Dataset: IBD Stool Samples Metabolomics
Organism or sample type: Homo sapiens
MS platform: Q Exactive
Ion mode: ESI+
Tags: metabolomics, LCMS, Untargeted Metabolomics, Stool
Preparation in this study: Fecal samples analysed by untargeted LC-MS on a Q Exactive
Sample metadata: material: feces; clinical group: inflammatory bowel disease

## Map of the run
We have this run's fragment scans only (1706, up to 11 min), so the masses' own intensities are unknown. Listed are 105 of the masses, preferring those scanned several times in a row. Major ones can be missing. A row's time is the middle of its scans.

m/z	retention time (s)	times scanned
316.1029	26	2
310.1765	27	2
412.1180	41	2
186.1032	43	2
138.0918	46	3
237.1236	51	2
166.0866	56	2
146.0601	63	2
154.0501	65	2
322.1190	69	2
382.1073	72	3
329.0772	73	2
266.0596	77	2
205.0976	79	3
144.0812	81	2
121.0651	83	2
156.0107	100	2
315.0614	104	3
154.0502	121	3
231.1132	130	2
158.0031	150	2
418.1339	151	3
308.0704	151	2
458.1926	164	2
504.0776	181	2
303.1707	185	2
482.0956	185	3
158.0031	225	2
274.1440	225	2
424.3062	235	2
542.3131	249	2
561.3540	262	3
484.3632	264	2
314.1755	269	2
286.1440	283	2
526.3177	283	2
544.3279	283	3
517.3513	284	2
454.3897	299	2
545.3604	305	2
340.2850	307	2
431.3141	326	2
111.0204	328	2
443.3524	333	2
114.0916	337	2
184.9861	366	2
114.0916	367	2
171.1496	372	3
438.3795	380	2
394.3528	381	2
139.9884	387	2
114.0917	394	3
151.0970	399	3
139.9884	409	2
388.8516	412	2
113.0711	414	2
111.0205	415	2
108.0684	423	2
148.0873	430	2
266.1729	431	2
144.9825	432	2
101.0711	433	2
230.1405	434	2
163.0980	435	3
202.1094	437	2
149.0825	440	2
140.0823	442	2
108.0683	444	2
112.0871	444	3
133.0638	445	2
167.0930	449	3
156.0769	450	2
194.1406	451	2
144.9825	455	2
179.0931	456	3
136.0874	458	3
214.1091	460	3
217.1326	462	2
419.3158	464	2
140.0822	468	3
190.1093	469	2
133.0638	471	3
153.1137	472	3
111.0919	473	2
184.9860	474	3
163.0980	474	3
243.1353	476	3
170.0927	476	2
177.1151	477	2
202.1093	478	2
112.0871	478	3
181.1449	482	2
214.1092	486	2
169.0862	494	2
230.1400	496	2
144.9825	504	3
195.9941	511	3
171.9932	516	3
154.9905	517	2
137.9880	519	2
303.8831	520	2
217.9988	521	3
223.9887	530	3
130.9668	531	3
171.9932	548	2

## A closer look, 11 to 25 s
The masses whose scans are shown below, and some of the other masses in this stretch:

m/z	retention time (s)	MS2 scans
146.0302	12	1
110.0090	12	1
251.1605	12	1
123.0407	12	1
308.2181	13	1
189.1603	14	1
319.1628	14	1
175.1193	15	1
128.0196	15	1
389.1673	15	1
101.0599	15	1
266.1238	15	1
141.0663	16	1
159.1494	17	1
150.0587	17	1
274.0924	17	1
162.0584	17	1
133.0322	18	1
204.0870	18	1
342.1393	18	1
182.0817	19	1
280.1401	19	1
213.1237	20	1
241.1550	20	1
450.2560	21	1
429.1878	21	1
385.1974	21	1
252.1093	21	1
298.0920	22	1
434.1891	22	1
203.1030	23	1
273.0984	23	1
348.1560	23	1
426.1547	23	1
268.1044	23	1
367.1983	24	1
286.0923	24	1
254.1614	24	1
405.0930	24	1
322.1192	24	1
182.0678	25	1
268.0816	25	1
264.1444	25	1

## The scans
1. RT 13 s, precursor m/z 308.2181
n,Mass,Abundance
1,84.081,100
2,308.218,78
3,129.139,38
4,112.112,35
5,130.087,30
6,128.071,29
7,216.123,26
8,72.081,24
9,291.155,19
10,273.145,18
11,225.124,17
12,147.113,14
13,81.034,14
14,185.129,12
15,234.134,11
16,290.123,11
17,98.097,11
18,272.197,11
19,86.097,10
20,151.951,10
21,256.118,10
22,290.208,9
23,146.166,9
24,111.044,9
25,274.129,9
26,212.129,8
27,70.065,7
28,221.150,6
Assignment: Mass differences fit 2 H2O to 272.197. Low-mass fragments fit 147.113 C6H15N2O2+, 146.166 C7H20N3+, 130.087 C6H12NO2+, 129.139 C7H17N2+, 128.071 C6H10NO2+, 112.112 C7H14N+, 98.097 C6H12N+, 86.097 C5H12N+, 84.081 C5H10N+, 81.034 C5H5O+, 72.081 C4H10N+, 70.065 C4H8N+.

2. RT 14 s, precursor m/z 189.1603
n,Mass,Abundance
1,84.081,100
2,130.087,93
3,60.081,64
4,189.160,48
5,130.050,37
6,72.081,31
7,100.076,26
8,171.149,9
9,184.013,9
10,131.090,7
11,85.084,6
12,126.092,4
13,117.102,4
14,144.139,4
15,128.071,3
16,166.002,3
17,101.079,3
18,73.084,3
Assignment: Tentative: Nepsilon,nepsilon,nepsilon-trimethyllysine (C9H20N2O2, [M+H]+), C[N+](C)(C)CCCCC(N)C(=O)[O-], or a close isomer. (Organic acids and derivatives > Carboxylic acids and derivatives).
Annotated peaks:
  m/z 189.160 precursor
  m/z 144.139 C8H18NO+ (loss of CH3NO)
  m/z 130.087 C6H12NO2+ (loss of C3H9N)
  m/z 84.081 C5H10N+ (loss of C4H11NO2)
  m/z 60.081 C3H10N+ (loss of C6H11NO2)

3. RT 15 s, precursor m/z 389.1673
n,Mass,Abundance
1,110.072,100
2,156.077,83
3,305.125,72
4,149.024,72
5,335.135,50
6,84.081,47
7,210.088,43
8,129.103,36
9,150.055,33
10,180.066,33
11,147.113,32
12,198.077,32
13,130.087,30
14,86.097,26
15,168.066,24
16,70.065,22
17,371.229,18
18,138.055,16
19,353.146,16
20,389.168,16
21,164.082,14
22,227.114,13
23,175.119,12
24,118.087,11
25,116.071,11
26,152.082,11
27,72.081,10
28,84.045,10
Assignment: Ion C15H25N4O8+, likely [M+H]+ of C15H24N4O8; structure open.
Candidates for C15H24N4O8 [M+H]+, with the chance of each:
  O=C(CCNCC(=O)C(O)C(O)C(O)CO)NC(Cc1cnc[nH]1)C(=O)O (in silico) (0.17)
  O=C(CCNCC1(O)OC(CO)C(O)C1O)NC(Cc1cnc[nH]1)C(=O)O (in silico) (0.03)
  something else (0.80)
Annotated peaks:
  m/z 389.168 precursor
  m/z 353.146 C15H21N4O6+ (loss of 2 H2O)
  m/z 335.135 C15H19N4O5+ (loss of 3 H2O)
  m/z 227.114 C9H15N4O3+ (loss of C6H10O5)
  m/z 210.088 C9H12N3O3+ (loss of C6H13NO5)
  m/z 198.077 C9H12NO4+ (loss of C6H13N3O4)
  m/z 180.066 C9H10NO3+
  m/z 175.119 C6H15N4O2+
  m/z 168.066 C8H10NO3+
  m/z 164.082 C8H10N3O+
  m/z 156.077 C6H10N3O2+
  m/z 152.082 C7H10N3O+
  m/z 150.055 C8H8NO2+
  m/z 149.024 C8H5O3+
  m/z 147.113 C6H15N2O2+
  m/z 138.055 C7H8NO2+
  m/z 130.087 C6H12NO2+
  m/z 129.103 C6H13N2O+
  m/z 118.087 C5H12NO2+
  m/z 116.071 C5H10NO2+
  m/z 110.072 C5H8N3+
  m/z 86.097 C5H12N+
  m/z 84.081 C5H10N+
  m/z 84.045 C4H6NO+
  m/z 72.081 C4H10N+
  m/z 70.065 C4H8N+

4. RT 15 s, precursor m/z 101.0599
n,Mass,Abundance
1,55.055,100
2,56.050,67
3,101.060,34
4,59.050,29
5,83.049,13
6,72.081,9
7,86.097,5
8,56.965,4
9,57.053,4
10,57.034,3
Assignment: Ion C5H9O2+, likely [M+H]+ of C5H8O2; structure open.
Candidates for C5H8O2 [M+H]+, with the chance of each:
  5-valerolactone, O=C1CCCCO1 (0.49)
  4-pentenoic acid, C=CCCC(=O)O (0.05)
  Gamma-Valerolactone, CC1CCC(=O)O1 (0.05)
  Glutaraldehyde, O=CCCCC=O (0.03)
  something else (0.38)
Annotated peaks:
  m/z 101.060 precursor
  m/z 83.049 C5H7O+ (loss of H2O)
  m/z 59.050 C3H7O+ (loss of C2H2O)
  m/z 55.055 C4H7+ (loss of CH2O2)

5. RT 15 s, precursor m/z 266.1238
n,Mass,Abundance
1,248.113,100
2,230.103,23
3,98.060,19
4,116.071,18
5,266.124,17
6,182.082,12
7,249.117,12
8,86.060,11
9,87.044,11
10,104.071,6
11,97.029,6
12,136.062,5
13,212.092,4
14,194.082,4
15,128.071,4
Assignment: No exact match. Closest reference: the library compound, O=CC(NCC(O)CO)C(O)C(O)C(O)CO ([M+H]+ 254.1234), shifted by +12.0000 (+C). (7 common, 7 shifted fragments) So [M+H]+ of C10H19NO7. The formula is firmer than the structure.
Annotated peaks:
  m/z 266.124 precursor
  m/z 248.113 C10H18NO6+ (loss of H2O)
  m/z 230.103 C10H16NO5+ (loss of 2 H2O)
  m/z 212.092 C10H14NO4+ (loss of 3 H2O)
  m/z 194.082 C10H12NO3+
  m/z 182.082 C9H12NO3+
  m/z 128.071 C6H10NO2+ (loss of C4H10O5)
  m/z 116.071 C5H10NO2+ (loss of C5H10O5)
  m/z 104.071 C4H10NO2+ (loss of C6H10O5)
  m/z 98.060 C5H8NO+ (loss of C5H12O6)
  m/z 97.029 C5H5O2+
  m/z 86.060 C4H8NO+ (loss of C6H12O6)

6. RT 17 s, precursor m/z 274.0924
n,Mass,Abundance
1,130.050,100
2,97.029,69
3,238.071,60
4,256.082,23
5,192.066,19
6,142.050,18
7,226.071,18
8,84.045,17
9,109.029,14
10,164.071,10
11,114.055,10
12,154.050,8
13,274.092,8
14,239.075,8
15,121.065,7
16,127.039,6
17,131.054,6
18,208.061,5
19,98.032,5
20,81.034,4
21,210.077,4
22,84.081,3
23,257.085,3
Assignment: The ion is C11H16NO7+.
Candidates for C11H17NO8 [M+H-H2O]+, with the chance of each:
  N-Fructosyl pyroglutamate, O=C(O)C1CCC(=O)N1CC1(O)OC(CO)C(O)C1O (0.12)
  O=C(O)C1CCC(=O)N1CC1(O)OCC(O)C(O)C1O (0.07)
  O=C(CN1C(=O)CCC1C(=O)O)C(O)C(O)C(O)CO (0.04)
  something else (0.77)
Annotated peaks:
  m/z 274.092 precursor
  m/z 256.082 C11H14NO6+ (loss of H2O)
  m/z 238.071 C11H12NO5+ (loss of 2 H2O)
  m/z 226.071 C10H12NO5+ (loss of CH4O2)
  m/z 208.061 C10H10NO4+
  m/z 192.066 C10H10NO3+
  m/z 164.071 C9H10NO2+ (loss of C2H6O5)
  m/z 154.050 C7H8NO3+ (loss of C4H8O4)
  m/z 142.050 C6H8NO3+ (loss of C5H8O4)
  m/z 130.050 C5H8NO3+ (loss of C6H8O4)
  m/z 127.039 C6H7O3+ (loss of C5H9NO4)
  m/z 121.065 C8H9O+ (loss of C3H7NO6)
  m/z 114.055 C5H8NO2+ (loss of C6H8O5)
  m/z 109.029 C6H5O2+ (loss of C5H11NO5)
  m/z 97.029 C5H5O2+ (loss of C6H11NO5)
  m/z 84.045 C4H6NO+ (loss of C7H10O6)

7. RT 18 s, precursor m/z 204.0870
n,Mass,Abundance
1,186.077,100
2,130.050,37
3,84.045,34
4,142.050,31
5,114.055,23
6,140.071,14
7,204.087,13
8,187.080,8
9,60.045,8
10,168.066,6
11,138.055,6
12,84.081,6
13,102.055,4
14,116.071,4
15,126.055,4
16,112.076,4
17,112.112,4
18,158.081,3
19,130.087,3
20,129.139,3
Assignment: Ion C8H14NO5+, likely [M+H]+ of C8H13NO5; structure open. Likely class: Carboxylic acids and derivatives.
Annotated peaks:
  m/z 204.087 precursor
  m/z 186.077 C8H12NO4+ (loss of H2O)
  m/z 168.066 C8H10NO3+ (loss of 2 H2O)
  m/z 142.050 C6H8NO3+ (loss of C2H6O2)
  m/z 140.071 C7H10NO2+ (loss of CH2O2 + H2O)
  m/z 138.055 C7H8NO2+
  m/z 130.050 C5H8NO3+ (loss of C3H6O2)
  m/z 114.055 C5H8NO2+ (loss of C3H6O3)
  m/z 102.055 C4H8NO2+ (loss of C4H6O3)
  m/z 84.081 C5H10N+ (loss of C3H4O5)
  m/z 84.045 C4H6NO+ (loss of C4H8O4)
  m/z 60.045 C2H6NO+ (loss of C6H8O4)

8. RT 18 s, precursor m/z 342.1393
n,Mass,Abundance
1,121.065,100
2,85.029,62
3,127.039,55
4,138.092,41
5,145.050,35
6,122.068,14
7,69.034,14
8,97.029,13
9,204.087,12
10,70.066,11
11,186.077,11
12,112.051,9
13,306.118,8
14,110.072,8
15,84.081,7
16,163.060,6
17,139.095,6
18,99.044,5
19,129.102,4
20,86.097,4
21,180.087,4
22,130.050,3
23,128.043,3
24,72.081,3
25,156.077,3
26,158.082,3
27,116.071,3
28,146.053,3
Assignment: Ion formula probably C12H24NO10+. A better scan would help confirm this.
Annotated peaks:
  m/z 306.118 C12H20NO8+ (loss of 2 H2O)
  m/z 204.087 C8H14NO5+ (loss of C4H10O5)
  m/z 186.077 C8H12NO4+
  m/z 163.060 C6H11O5+ (loss of C6H13NO5)
  m/z 145.050 C6H9O4+ (loss of C6H15NO6)
  m/z 138.092 C8H12NO+
  m/z 127.039 C6H7O3+
  m/z 121.065 C8H9O+
  m/z 99.044 C5H7O2+
  m/z 97.029 C5H5O2+
  m/z 85.029 C4H5O2+
  m/z 84.081 C5H10N+
  m/z 70.066 C4H8N+
  m/z 69.034 C4H5O+

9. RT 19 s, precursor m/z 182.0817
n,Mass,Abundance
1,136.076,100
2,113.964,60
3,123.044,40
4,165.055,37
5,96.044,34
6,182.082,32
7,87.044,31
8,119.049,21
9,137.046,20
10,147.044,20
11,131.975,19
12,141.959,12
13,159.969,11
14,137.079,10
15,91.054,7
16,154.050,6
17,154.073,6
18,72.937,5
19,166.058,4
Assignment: [M+H]+ of C9H11NO3; best candidate, uncertain: Tyrosine, NC(Cc1ccc(O)cc1)C(=O)O.
Candidates for C9H11NO3 [M+H]+, with the chance of each:
  Tyrosine, NC(Cc1ccc(O)cc1)C(=O)O (0.68)
  something else (0.32)
Annotated peaks:
  m/z 182.082 precursor
  m/z 165.055 C9H9O3+ (loss of NH3)
  m/z 154.050 C7H8NO3+ (loss of C2H4)
  m/z 147.044 C9H7O2+ (loss of H2O + NH3)
  m/z 136.076 C8H10NO+ (loss of CH2O2)
  m/z 123.044 C7H7O2+ (loss of C2H5NO)
  m/z 119.049 C8H7O+ (loss of CH5NO2)
  m/z 96.044 C5H6NO+ (loss of C4H6O2)
  m/z 91.054 C7H7+ (loss of C2H5NO3)
  m/z 87.044 C4H7O2+ (loss of C5H5NO)

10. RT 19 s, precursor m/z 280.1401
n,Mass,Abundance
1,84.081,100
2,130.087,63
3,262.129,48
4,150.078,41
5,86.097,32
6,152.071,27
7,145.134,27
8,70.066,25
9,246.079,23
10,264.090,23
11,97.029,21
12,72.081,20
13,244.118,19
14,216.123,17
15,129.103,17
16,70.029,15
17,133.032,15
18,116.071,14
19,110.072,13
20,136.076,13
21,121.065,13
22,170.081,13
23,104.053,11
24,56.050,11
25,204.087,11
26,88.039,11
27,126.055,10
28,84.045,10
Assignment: Ion formula probably C11H22NO7+.
Annotated peaks:
  m/z 262.129 C11H20NO6+ (loss of H2O)
  m/z 244.118 C11H18NO5+ (loss of 2 H2O)
  m/z 216.123 C10H18NO4+ (loss of CH2O2 + H2O)
  m/z 204.087 C8H14NO5+ (loss of C3H8O2)
  m/z 170.081 C8H12NO3+
  m/z 152.071 C8H10NO2+
  m/z 136.076 C8H10NO+
  m/z 130.087 C6H12NO2+ (loss of C5H10O5)
  m/z 126.055 C6H8NO2+
  m/z 121.065 C8H9O+
  m/z 116.071 C5H10NO2+ (loss of C6H12O5)
  m/z 97.029 C5H5O2+
  m/z 88.039 C3H6NO2+ (loss of C8H16O5)
  m/z 86.097 C5H12N+ (loss of C6H10O7)
  m/z 84.081 C5H10N+ (loss of C6H12O7)
  m/z 84.045 C4H6NO+ (loss of C7H16O6)
  m/z 72.081 C4H10N+
  m/z 70.066 C4H8N+
  m/z 70.029 C3H4NO+
  m/z 56.050 C3H6N+

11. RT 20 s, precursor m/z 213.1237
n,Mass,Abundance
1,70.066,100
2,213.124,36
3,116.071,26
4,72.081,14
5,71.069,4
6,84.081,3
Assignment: The ion is C10H17N2O3+.
Annotated peaks:
  m/z 213.124 precursor
  m/z 116.071 C5H10NO2+ (loss of C5H7NO)
  m/z 72.081 C4H10N+ (loss of C6H7NO3)
  m/z 70.066 C4H8N+ (loss of C6H9NO3)

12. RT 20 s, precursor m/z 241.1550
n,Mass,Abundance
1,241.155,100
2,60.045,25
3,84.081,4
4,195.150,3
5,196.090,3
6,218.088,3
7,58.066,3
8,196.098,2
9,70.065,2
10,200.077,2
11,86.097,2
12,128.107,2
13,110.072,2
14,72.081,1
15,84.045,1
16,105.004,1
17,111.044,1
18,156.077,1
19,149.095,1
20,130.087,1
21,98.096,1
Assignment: The ion is C12H21N2O3+.
Annotated peaks:
  m/z 241.155 precursor
  m/z 196.098 C10H14NO3+ (loss of C2H7N)
  m/z 195.150 C11H19N2O+ (loss of CH2O2)
  m/z 128.107 C7H14NO+ (loss of C5H7NO2)
  m/z 86.097 C5H12N+ (loss of C7H9NO3)
  m/z 84.081 C5H10N+ (loss of C7H11NO3)
  m/z 84.045 C4H6NO+ (loss of C8H15NO2)
  m/z 72.081 C4H10N+ (loss of C8H11NO3)
  m/z 70.065 C4H8N+ (loss of C8H13NO3)
  m/z 60.045 C2H6NO+ (loss of C10H15NO2)
  m/z 58.066 C3H8N+ (loss of C9H13NO3)

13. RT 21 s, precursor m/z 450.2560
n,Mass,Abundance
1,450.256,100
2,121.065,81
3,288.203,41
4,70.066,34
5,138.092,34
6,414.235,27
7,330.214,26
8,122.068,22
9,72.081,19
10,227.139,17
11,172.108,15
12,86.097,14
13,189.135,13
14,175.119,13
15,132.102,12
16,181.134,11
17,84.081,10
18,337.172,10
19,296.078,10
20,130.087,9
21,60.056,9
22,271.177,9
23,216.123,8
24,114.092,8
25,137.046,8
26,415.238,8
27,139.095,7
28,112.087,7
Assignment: Mass differences fit 2 H2O to 414.235, C6H10O5 to 288.203. Low-mass fragments fit 172.108 C7H14N3O2+, 138.092 C8H12NO+, 137.046 C5H5N4O+, 132.102 C6H14NO2+, 130.087 C6H12NO2+, 121.065 C8H9O+, 114.092 C6H12NO+, 112.087 C5H10N3+, 86.097 C5H12N+, 84.081 C5H10N+, 72.081 C4H10N+, 70.066 C4H8N+. Ranked ion formulas (unconfirmed): C18H36N5O8+ 0.12.

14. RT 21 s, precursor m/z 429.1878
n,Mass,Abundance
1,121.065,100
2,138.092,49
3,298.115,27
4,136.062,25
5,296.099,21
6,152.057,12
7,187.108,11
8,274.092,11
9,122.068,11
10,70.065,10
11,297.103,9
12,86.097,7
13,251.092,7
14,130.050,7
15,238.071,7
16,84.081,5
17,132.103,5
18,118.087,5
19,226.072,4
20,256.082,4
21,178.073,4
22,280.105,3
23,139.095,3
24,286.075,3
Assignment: Low-mass fragments fit 138.092 C8H12NO+, 136.062 C5H6N5+, 130.050 C5H8NO3+, 121.065 C8H9O+, 86.097 C5H12N+, 70.065 C4H8N+.

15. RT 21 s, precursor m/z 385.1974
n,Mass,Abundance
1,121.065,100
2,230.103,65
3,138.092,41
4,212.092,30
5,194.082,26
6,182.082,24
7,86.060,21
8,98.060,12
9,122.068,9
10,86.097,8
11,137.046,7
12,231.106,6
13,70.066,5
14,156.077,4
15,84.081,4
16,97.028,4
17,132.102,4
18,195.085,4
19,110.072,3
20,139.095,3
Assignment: Ion formula probably C18H29N2O7+.
Candidates for C18H28N2O7 [M+H]+, with the chance of each:
  NCCc1ccc(OC(=O)CCCNCC(=O)C(O)C(O)C(O)CO)cc1 (in silico) (0.09)
  O=C(CCCNCC1(O)OC(CO)C(O)C1O)NCCc1ccc(O)cc1 (in silico) (0.03)
  something else (0.88)
Annotated peaks:
  m/z 230.103 C10H16NO5+ (loss of C8H13NO2)
  m/z 212.092 C10H14NO4+ (loss of C8H15NO3)
  m/z 194.082 C10H12NO3+ (loss of C8H17NO4)
  m/z 182.082 C9H12NO3+
  m/z 138.092 C8H12NO+
  m/z 121.065 C8H9O+
  m/z 98.060 C5H8NO+
  m/z 86.097 C5H12N+
  m/z 86.060 C4H8NO+
  m/z 84.081 C5H10N+
  m/z 70.066 C4H8N+

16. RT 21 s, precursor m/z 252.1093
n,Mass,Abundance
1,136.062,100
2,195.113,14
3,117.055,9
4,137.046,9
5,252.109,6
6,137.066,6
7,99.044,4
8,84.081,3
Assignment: [M+H]+ of C10H13N5O3. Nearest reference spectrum Deoxyadenosine, Nc1ncnc2c1ncn2C1CC(O)C(CO)O1; the fit is partial, so an isomer is as likely. Alternative with the same formula: 5'-deoxyadenosine (CC1OC(n2cnc3c(N)ncnc32)C(O)C1O).
Annotated peaks:
  m/z 252.109 precursor
  m/z 136.062 C5H6N5+ (loss of C5H8O3)
  m/z 117.055 C5H9O3+ (loss of C5H5N5)
  m/z 99.044 C5H7O2+ (loss of C5H7N5O)

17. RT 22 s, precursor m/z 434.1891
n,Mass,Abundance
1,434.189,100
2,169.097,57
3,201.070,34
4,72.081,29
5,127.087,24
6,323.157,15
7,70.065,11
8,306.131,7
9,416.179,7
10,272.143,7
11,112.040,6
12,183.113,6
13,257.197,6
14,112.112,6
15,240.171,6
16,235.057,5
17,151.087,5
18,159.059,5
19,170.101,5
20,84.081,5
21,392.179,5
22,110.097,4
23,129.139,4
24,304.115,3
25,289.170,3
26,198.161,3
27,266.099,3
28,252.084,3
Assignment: Ion C17H32N5O4S2+, likely [M+H]+ of C17H31N5O4S2; structure open. Likely class: Carboxylic acids and derivatives.
Annotated peaks:
  m/z 434.189 precursor
  m/z 416.179 C17H30N5O3S2+ (loss of H2O)
  m/z 392.179 C15H30N5O3S2+ (loss of C2H2O)
  m/z 323.157 C12H27N4O2S2+ (loss of C5H5NO2)
  m/z 306.131 C12H24N3O2S2+ (loss of C5H8N2O2)
  m/z 304.115 C12H22N3O2S2+ (loss of C5H10N2O2)
  m/z 289.170 C12H25N4O2S+ (loss of C5H7NO2S)
  m/z 272.143 C12H22N3O2S+ (loss of C5H10N2O2S)
  m/z 266.099 C9H20N3O2S2+ (loss of C8H12N2O2)
  m/z 257.197 C12H25N4O2+ (loss of C5H7NO2S2)
  m/z 240.171 C12H22N3O2+ (loss of C5H10N2O2S2)
  m/z 198.161 C10H20N3O+
  m/z 183.113 C9H15N2O2+
  m/z 169.097 C8H13N2O2+
  m/z 159.059 C6H11N2OS+
  m/z 151.087 C8H11N2O+
  m/z 129.139 C7H17N2+
  m/z 127.087 C6H11N2O+
  m/z 112.112 C7H14N+
  m/z 112.040 C5H6NO2+
  m/z 110.097 C7H12N+
  m/z 84.081 C5H10N+
  m/z 72.081 C4H10N+
  m/z 70.065 C4H8N+

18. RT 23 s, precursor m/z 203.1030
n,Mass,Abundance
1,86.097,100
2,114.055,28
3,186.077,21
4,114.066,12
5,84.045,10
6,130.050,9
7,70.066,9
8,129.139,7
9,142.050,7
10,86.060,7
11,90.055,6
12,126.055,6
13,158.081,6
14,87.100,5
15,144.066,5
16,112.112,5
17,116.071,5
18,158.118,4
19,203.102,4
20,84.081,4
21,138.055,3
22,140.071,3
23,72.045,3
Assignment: [M+H]+ of C8H14N2O4; a weak lead is 2-[[(2S)-2-acetamidopropanoyl]amino]propanoic acid, CC(=O)NC(C)C(=O)NC(C)C(=O)O or something close to it. Likely class: Carboxylic acids and derivatives.
Annotated peaks:
  m/z 203.102 precursor
  m/z 186.077 C8H12NO4+ (loss of NH3)
  m/z 158.081 C7H12NO3+ (loss of CH3NO)
  m/z 144.066 C6H10NO3+ (loss of C2H5NO)
  m/z 142.050 C6H8NO3+ (loss of C2H7NO)
  m/z 130.050 C5H8NO3+ (loss of C3H7NO)
  m/z 126.055 C6H8NO2+ (loss of C2H7NO2)
  m/z 116.071 C5H10NO2+ (loss of C3H5NO2)
  m/z 114.055 C5H8NO2+ (loss of C3H7NO2)
  m/z 112.112 C7H14N+ (loss of CHNO4)
  m/z 90.055 C3H8NO2+ (loss of C5H7NO2)
  m/z 86.097 C5H12N+ (loss of C3H3NO4)
  m/z 86.060 C4H8NO+ (loss of C4H7NO3)
  m/z 84.045 C4H6NO+ (loss of C4H9NO3)
  m/z 70.066 C4H8N+ (loss of C4H7NO4)

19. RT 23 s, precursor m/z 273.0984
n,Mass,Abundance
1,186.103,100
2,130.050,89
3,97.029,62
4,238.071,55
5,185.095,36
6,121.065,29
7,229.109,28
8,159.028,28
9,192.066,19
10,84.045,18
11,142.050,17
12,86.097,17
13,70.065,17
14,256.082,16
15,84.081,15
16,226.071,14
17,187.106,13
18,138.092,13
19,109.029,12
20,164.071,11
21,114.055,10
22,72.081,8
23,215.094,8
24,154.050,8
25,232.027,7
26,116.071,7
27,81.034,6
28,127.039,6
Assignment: Mass differences fit CO2 to 229.109. Ranked ion formulas (unconfirmed): C13H13N4O3+ 0.62. If right, neutral C13H12N4O3, [M+H]+. Assuming C13H13N4O3+: fragment formulas: 229.109 C12H13N4O+, 192.066 C10H10NO3+, 186.103 C11H12N3+, 164.071 C9H10NO2+, 154.050 C7H8NO3+, 142.050 C6H8NO3+, 130.050 C5H8NO3+, 127.039 C6H7O3+, 121.065 C8H9O+, 114.055 C5H8NO2+, 109.029 C6H5O2+, 97.029 C5H5O2+, 84.045 C4H6NO+, 81.034 C5H5O+, 70.065 C4H8N+.

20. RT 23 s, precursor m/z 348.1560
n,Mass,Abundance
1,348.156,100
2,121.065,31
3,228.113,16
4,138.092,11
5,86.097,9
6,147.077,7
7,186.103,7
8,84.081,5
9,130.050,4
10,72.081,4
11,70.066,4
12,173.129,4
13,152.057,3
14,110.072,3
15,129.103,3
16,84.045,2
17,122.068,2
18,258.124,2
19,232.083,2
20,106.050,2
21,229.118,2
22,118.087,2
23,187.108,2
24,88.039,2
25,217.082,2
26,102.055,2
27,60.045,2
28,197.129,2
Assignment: Mass differences fit C6H10O5 to 186.103. Ranked ion formulas (unconfirmed): C17H22N3O5+ 0.72. If right, neutral C17H21N3O5, [M+H]+. Assuming C17H22N3O5+: assigned ions: 258.124 C14H16N3O2+, 228.113 C13H14N3O+, 217.082 C8H13N2O5+, 197.129 C10H17N2O2+, 186.103 C11H12N3+, 173.129 C8H17N2O2+, 147.077 C5H11N2O3+, 138.092 C8H12NO+, 130.050 C5H8NO3+, 129.103 C6H13N2O+, 121.065 C8H9O+, 118.087 C5H12NO2+, 110.072 C5H8N3+, 106.050 C3H8NO3+, 102.055 C4H8NO2+, 88.039 C3H6NO2+, 86.097 C5H12N+, 84.081 C5H10N+, 84.045 C4H6NO+, 72.081 C4H10N+, 70.066 C4H8N+, 60.045 C2H6NO+.

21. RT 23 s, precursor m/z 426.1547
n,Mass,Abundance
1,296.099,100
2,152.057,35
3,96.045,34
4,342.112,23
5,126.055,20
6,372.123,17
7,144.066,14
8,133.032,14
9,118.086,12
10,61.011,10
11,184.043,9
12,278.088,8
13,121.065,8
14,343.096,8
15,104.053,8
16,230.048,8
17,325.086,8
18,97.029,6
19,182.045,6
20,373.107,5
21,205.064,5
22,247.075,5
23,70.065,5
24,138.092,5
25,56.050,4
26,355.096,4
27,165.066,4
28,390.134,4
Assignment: Ion C15H28N3O9S+, likely [M+H]+ of C15H27N3O9S; structure open. A better scan would help confirm this.
Annotated peaks:
  m/z 390.134 C15H24N3O7S+ (loss of 2 H2O)
  m/z 373.107 C15H21N2O7S+ (loss of 2 H2O + NH3)
  m/z 372.123 C15H22N3O6S+ (loss of 3 H2O)
  m/z 355.096 C15H19N2O6S+
  m/z 343.096 C14H19N2O6S+
  m/z 342.112 C14H20N3O5S+
  m/z 325.086 C14H17N2O5S+
  m/z 296.099 C10H18NO9+ (loss of C5H10N2S)
  m/z 278.088 C10H16NO8+ (loss of C5H12N2OS)
  m/z 247.075 C9H15N2O4S+ (loss of C6H13NO5)
  m/z 230.048 C9H12NO4S+ (loss of C6H16N2O5)
  m/z 184.043 C8H10NO2S+
  m/z 182.045 C8H8NO4+
  m/z 165.066 C8H9N2O2+
  m/z 144.066 C6H10NO3+
  m/z 138.092 C8H12NO+
  m/z 133.032 C5H9O2S+
  m/z 126.055 C6H8NO2+
  m/z 121.065 C8H9O+
  m/z 118.086 C5H12NO2+
  m/z 104.053 C4H10NS+
  m/z 97.029 C5H5O2+
  m/z 96.045 C5H6NO+
  m/z 70.065 C4H8N+
  m/z 61.011 C2H5S+
  m/z 56.050 C3H6N+

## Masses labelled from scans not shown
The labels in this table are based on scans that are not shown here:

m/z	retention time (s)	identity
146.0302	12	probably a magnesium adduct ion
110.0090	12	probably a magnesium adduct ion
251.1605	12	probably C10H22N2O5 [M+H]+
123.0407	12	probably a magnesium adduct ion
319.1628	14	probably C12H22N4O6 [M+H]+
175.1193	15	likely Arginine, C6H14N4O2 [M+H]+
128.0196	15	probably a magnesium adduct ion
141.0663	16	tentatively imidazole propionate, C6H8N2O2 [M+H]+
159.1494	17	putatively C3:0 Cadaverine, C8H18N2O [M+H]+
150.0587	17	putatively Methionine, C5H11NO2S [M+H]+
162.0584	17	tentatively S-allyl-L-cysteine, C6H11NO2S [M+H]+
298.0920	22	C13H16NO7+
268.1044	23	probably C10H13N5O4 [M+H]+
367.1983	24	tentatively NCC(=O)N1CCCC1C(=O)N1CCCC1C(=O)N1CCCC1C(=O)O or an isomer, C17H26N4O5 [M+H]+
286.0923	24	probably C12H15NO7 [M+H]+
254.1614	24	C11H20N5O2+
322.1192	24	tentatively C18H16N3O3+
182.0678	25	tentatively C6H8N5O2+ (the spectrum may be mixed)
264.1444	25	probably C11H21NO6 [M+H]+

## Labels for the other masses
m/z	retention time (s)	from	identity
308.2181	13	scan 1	unassigned
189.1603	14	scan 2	tentatively Nepsilon,nepsilon,nepsilon-trimethyllysine or an isomer, C9H20N2O2 [M+H]+
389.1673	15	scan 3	probably C15H24N4O8 [M+H]+
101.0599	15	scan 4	probably C5H8O2 [M+H]+
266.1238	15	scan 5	probably C10H19NO7 [M+H]+
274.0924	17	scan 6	C11H16NO7+
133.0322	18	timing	probably [M+H-NH3]+ of the molecule that gives 150.0587 (putatively Methionine)
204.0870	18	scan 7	probably C8H13NO5 [M+H]+
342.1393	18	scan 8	tentatively C12H24NO10+
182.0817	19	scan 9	tentatively Tyrosine, C9H11NO3 [M+H]+
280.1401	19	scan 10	tentatively C11H22NO7+
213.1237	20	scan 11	C10H17N2O3+
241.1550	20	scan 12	C12H21N2O3+
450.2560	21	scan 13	unassigned
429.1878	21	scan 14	unassigned
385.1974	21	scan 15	tentatively C18H29N2O7+
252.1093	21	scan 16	tentatively Deoxyadenosine or an isomer, C10H13N5O3 [M+H]+
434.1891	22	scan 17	probably C17H31N5O4S2 [M+H]+
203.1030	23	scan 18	tentatively 2-[[(2S)-2-acetamidopropanoyl]amino]propanoic acid or an isomer, C8H14N2O4 [M+H]+
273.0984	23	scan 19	unassigned
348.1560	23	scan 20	unassigned
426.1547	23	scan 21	probably C15H27N3O9S [M+H]+
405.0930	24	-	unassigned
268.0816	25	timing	probably [M+H-H2O]+ of the molecule that gives 286.0923 (C12H15NO7)

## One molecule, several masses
- At 17 s, 2 masses probably come from one molecule, putatively Methionine (C5H11NO2S): 150.0587 [M+H]+ and 133.0322 [M+H-NH3]+.
- At 24 s, 2 masses probably come from one molecule, C12H15NO7: 286.0923 [M+H]+ and 268.0816 [M+H-H2O]+.